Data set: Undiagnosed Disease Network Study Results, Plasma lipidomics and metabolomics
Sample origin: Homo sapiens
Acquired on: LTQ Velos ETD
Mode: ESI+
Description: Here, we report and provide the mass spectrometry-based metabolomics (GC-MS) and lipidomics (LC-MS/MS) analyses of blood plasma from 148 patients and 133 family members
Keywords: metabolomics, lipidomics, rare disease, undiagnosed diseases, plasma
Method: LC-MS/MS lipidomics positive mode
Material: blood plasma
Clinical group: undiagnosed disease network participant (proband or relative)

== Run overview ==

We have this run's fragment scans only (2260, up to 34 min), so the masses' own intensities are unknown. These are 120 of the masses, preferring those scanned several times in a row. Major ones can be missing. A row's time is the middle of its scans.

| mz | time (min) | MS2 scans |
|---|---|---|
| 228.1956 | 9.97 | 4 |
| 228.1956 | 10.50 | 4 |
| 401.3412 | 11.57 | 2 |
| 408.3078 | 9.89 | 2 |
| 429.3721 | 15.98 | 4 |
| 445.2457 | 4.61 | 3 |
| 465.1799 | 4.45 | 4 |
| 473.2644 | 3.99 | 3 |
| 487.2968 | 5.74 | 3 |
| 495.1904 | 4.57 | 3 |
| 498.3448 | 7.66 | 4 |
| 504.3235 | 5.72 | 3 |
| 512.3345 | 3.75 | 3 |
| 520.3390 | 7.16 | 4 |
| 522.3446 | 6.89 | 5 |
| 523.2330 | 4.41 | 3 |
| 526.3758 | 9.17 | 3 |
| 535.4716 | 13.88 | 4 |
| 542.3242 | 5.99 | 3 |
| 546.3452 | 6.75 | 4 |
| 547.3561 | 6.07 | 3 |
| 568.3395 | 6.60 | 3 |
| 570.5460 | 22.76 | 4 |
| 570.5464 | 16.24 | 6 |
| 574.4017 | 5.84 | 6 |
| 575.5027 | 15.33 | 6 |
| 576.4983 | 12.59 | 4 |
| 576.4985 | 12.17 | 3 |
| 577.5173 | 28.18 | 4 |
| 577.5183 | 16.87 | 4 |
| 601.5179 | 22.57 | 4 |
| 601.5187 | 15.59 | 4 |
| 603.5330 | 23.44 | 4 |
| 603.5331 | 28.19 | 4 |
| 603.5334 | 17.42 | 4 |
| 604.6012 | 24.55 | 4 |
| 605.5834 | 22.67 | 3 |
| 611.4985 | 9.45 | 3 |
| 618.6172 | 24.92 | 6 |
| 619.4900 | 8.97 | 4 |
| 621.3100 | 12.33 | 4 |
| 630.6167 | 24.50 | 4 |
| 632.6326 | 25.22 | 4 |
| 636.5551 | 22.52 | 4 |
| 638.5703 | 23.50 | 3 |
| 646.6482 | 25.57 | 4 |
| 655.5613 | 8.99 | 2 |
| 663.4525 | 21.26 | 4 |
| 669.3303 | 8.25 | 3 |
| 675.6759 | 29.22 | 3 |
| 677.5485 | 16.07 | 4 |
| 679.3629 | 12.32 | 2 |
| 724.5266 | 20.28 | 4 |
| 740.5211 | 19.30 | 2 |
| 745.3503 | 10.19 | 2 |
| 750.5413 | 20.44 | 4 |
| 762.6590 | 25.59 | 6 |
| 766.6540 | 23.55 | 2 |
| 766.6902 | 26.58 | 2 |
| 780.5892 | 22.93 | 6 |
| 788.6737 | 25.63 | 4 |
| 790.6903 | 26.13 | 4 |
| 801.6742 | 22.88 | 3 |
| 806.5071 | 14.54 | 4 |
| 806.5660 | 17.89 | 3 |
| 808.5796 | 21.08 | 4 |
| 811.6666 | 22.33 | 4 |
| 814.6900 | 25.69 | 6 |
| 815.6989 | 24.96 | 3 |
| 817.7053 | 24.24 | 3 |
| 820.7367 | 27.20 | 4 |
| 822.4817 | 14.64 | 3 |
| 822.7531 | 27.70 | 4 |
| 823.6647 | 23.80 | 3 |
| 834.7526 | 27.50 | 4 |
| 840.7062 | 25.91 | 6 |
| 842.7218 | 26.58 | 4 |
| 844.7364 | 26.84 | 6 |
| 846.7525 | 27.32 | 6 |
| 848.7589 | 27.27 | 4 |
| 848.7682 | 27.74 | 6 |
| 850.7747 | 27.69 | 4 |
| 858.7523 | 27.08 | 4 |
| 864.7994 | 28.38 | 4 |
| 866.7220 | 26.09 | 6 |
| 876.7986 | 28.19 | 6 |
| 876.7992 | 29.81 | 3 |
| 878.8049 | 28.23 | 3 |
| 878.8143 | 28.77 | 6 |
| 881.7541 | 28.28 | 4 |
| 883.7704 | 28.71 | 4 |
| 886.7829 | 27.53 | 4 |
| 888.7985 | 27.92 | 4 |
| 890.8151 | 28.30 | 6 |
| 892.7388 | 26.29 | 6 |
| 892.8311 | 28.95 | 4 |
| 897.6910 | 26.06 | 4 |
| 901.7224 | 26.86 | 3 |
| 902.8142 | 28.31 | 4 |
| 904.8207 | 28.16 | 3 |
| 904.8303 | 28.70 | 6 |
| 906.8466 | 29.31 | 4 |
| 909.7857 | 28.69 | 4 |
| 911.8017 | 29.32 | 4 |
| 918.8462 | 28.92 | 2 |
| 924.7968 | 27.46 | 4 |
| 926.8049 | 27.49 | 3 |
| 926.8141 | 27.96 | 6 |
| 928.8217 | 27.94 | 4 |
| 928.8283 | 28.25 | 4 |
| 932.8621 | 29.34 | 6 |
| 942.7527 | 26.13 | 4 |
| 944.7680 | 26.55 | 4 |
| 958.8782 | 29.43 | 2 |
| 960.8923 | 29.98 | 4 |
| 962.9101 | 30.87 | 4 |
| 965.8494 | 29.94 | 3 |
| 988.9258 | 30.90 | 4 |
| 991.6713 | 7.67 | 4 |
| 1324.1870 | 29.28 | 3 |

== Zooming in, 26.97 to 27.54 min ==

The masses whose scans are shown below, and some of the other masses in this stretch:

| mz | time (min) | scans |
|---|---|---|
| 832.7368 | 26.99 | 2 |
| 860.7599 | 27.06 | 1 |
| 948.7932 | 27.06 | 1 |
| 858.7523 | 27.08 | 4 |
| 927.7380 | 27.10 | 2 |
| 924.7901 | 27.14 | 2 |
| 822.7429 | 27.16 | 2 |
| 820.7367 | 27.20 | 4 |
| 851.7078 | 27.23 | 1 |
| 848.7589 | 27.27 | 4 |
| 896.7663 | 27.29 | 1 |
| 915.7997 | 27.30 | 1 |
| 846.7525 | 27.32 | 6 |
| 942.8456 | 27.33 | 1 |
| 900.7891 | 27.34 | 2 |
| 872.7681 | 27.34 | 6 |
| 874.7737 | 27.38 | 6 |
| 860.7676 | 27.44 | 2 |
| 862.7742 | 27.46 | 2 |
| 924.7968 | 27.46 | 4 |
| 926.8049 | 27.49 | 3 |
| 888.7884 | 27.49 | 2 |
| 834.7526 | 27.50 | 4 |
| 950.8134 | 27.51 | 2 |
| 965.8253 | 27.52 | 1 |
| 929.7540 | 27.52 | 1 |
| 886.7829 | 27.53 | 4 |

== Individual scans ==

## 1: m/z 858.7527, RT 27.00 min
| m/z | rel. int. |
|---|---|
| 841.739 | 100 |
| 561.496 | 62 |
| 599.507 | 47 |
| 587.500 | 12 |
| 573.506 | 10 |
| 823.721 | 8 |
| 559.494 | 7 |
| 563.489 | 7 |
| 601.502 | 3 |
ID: The ion is C54H100NO6+. A better scan would help confirm this.

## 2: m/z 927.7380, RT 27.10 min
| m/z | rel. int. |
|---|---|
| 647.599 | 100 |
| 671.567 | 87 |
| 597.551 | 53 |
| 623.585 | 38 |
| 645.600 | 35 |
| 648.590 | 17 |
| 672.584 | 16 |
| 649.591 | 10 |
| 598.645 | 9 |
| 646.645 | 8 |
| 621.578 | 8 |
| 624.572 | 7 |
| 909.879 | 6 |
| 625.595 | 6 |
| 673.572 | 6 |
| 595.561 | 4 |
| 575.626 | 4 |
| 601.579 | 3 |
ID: The ion is C59H100NaO6+. A better scan would help confirm this.

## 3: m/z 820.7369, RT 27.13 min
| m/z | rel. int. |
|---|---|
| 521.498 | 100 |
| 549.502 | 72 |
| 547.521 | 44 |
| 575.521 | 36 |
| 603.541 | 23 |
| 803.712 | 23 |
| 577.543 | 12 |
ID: Best ion formula, uncertain: C51H98NO6+.

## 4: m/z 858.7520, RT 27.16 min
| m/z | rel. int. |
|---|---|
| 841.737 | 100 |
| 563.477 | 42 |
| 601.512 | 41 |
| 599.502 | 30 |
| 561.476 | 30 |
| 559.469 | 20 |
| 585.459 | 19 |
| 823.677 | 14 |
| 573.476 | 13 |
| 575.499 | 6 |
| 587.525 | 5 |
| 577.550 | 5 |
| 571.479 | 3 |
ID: The ion is C54H100NO6+.

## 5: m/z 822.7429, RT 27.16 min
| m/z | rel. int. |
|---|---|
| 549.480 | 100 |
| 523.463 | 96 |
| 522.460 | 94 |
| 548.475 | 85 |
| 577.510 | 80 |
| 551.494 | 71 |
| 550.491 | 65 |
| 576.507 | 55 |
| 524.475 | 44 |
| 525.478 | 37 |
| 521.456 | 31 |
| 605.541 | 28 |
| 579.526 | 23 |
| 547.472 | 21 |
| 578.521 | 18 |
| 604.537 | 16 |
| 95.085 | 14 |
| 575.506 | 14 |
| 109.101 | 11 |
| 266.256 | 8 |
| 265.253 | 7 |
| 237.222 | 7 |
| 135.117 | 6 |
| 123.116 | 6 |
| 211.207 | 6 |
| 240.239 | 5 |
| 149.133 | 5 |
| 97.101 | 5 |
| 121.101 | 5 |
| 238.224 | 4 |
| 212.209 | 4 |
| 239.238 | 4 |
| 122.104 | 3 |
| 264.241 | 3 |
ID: Best ion formula, uncertain: C51H98NO6+. The selected precursor is its M+2 isotope peak.

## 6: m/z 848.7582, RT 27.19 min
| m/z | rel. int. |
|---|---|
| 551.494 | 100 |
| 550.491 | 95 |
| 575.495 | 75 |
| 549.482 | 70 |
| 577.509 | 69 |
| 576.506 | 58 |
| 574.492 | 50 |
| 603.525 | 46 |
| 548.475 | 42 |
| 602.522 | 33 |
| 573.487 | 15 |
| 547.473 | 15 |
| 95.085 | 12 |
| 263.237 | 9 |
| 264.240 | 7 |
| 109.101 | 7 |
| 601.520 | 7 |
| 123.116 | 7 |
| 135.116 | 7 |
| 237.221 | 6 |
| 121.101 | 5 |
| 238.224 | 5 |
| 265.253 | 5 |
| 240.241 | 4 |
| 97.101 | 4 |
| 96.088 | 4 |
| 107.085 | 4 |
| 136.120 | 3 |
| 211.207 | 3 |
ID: The ion is C53H100NO6+. The selected precursor is its M+2 isotope peak.

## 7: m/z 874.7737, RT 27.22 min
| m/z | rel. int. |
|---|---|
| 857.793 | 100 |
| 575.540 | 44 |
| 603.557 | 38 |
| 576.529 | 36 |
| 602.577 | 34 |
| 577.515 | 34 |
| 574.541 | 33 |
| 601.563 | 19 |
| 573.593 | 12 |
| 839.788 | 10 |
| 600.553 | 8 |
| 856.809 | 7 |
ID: Best ion formula, uncertain: C55H102NO6+. The selected precursor is its M+2 isotope peak.

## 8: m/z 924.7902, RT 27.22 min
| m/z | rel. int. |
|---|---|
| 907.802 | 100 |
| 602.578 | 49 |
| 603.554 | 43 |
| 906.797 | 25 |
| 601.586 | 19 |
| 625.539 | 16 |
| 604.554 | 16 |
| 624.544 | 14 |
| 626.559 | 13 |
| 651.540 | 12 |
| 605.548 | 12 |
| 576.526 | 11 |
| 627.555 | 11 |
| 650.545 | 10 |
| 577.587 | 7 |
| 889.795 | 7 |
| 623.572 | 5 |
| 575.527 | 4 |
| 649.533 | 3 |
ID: The ion is C59H104NO6+. The selected precursor is its M+2 isotope peak.

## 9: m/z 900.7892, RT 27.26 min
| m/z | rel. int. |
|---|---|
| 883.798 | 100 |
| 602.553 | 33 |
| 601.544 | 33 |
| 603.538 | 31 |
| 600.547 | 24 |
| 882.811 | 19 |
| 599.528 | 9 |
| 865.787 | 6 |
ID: Best ion formula, uncertain: C57H104NO6+. The selected precursor is its M+2 isotope peak.

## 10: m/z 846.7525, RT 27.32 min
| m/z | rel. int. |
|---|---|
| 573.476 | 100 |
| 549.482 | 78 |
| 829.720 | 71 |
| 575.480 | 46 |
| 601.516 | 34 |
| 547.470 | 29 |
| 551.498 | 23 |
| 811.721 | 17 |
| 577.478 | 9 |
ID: The ion is C53H100NO6+. A better scan would help confirm this.

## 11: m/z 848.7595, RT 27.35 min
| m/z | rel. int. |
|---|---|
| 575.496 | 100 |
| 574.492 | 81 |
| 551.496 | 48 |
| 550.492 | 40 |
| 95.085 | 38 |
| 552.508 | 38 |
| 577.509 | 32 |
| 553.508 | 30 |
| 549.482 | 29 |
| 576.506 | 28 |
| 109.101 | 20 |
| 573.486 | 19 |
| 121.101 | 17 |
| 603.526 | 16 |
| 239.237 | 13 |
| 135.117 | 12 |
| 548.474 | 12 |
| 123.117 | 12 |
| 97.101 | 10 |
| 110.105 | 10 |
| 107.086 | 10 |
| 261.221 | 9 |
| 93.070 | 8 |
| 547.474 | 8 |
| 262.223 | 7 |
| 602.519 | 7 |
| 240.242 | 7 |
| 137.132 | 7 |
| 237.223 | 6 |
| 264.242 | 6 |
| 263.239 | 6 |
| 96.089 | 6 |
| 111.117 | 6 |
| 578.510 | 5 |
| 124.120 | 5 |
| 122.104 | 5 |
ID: The ion is C53H100NO6+. The selected precursor is its M+2 isotope peak.

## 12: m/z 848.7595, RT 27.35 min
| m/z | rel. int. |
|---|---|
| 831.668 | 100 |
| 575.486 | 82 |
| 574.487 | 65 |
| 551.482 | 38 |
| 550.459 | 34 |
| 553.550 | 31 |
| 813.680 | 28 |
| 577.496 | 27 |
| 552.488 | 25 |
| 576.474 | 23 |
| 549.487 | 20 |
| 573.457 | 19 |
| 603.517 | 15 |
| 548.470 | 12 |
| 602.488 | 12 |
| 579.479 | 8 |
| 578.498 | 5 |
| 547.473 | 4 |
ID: The ion is C53H100NO6+. The selected precursor is its M+2 isotope peak.

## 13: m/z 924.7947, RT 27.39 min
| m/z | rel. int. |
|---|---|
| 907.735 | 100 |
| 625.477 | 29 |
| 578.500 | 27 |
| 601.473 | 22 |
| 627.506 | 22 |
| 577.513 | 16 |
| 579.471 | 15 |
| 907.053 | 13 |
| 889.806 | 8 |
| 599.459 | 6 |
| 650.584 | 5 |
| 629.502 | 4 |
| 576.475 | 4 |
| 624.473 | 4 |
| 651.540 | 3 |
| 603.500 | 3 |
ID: Best ion formula, uncertain: C59H106NO6+. A better scan would help confirm this. Some main peaks are unassigned, so the spectrum may be mixed.

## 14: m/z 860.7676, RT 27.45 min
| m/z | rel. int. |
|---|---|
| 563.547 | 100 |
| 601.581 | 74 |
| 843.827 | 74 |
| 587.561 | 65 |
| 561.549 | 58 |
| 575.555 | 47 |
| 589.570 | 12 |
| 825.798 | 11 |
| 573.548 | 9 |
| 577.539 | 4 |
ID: The ion is C54H102NO6+. A better scan would help confirm this.

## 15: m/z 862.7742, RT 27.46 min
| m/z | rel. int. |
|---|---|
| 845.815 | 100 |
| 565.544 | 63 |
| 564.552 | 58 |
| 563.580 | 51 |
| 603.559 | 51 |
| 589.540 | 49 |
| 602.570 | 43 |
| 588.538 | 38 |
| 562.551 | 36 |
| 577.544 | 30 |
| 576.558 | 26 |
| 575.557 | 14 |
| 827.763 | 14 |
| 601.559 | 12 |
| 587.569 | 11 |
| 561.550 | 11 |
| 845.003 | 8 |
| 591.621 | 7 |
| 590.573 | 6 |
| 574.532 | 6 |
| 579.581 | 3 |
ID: Best ion formula, uncertain: C54H102NO6+. The selected precursor is its M+2 isotope peak.

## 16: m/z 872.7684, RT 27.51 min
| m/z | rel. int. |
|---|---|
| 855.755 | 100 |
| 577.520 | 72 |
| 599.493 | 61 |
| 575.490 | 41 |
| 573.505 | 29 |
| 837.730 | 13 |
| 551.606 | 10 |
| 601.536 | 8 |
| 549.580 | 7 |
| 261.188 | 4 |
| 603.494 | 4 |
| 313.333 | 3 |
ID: Best ion formula, uncertain: C55H102NO6+. Class: Glycerolipids.
Annotated peaks:
837.730 = C55H97O5+ (loss of H2O + NH3)
599.493 = C38H65NO4+•
577.520 = C37H69O4+
575.490 = C36H65NO4+•

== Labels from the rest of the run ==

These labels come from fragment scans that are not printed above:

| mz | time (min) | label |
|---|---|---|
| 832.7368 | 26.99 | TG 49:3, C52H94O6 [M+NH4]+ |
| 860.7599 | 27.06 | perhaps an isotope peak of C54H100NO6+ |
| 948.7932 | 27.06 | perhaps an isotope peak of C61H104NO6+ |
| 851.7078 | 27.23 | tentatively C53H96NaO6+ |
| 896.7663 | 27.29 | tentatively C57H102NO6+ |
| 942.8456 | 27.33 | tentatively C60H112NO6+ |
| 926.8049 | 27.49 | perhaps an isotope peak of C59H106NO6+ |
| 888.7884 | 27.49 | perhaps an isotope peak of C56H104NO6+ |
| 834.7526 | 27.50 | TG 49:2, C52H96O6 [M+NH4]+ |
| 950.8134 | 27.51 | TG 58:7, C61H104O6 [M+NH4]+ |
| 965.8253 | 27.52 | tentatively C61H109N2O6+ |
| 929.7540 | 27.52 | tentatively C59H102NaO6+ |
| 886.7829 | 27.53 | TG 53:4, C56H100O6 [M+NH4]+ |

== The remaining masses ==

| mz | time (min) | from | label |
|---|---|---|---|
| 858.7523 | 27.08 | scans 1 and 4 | probably C54H100NO6+ |
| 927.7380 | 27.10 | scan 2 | probably C59H100NaO6+ |
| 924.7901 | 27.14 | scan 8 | perhaps an isotope peak of C59H104NO6+ |
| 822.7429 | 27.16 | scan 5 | perhaps an isotope peak of C51H98NO6+ |
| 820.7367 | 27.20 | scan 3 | tentatively C51H98NO6+ |
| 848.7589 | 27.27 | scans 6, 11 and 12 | perhaps an isotope peak of C53H100NO6+ |
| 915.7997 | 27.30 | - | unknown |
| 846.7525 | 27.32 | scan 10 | probably C53H100NO6+ |
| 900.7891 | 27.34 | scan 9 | perhaps an isotope peak of C57H104NO6+ |
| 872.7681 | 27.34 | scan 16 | tentatively C55H102NO6+ |
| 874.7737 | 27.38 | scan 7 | perhaps an isotope peak of C55H102NO6+ |
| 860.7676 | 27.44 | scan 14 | probably C54H102NO6+ |
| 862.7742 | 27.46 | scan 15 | perhaps an isotope peak of C54H102NO6+ |
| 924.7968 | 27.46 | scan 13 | tentatively C59H106NO6+ (the spectrum may be mixed) |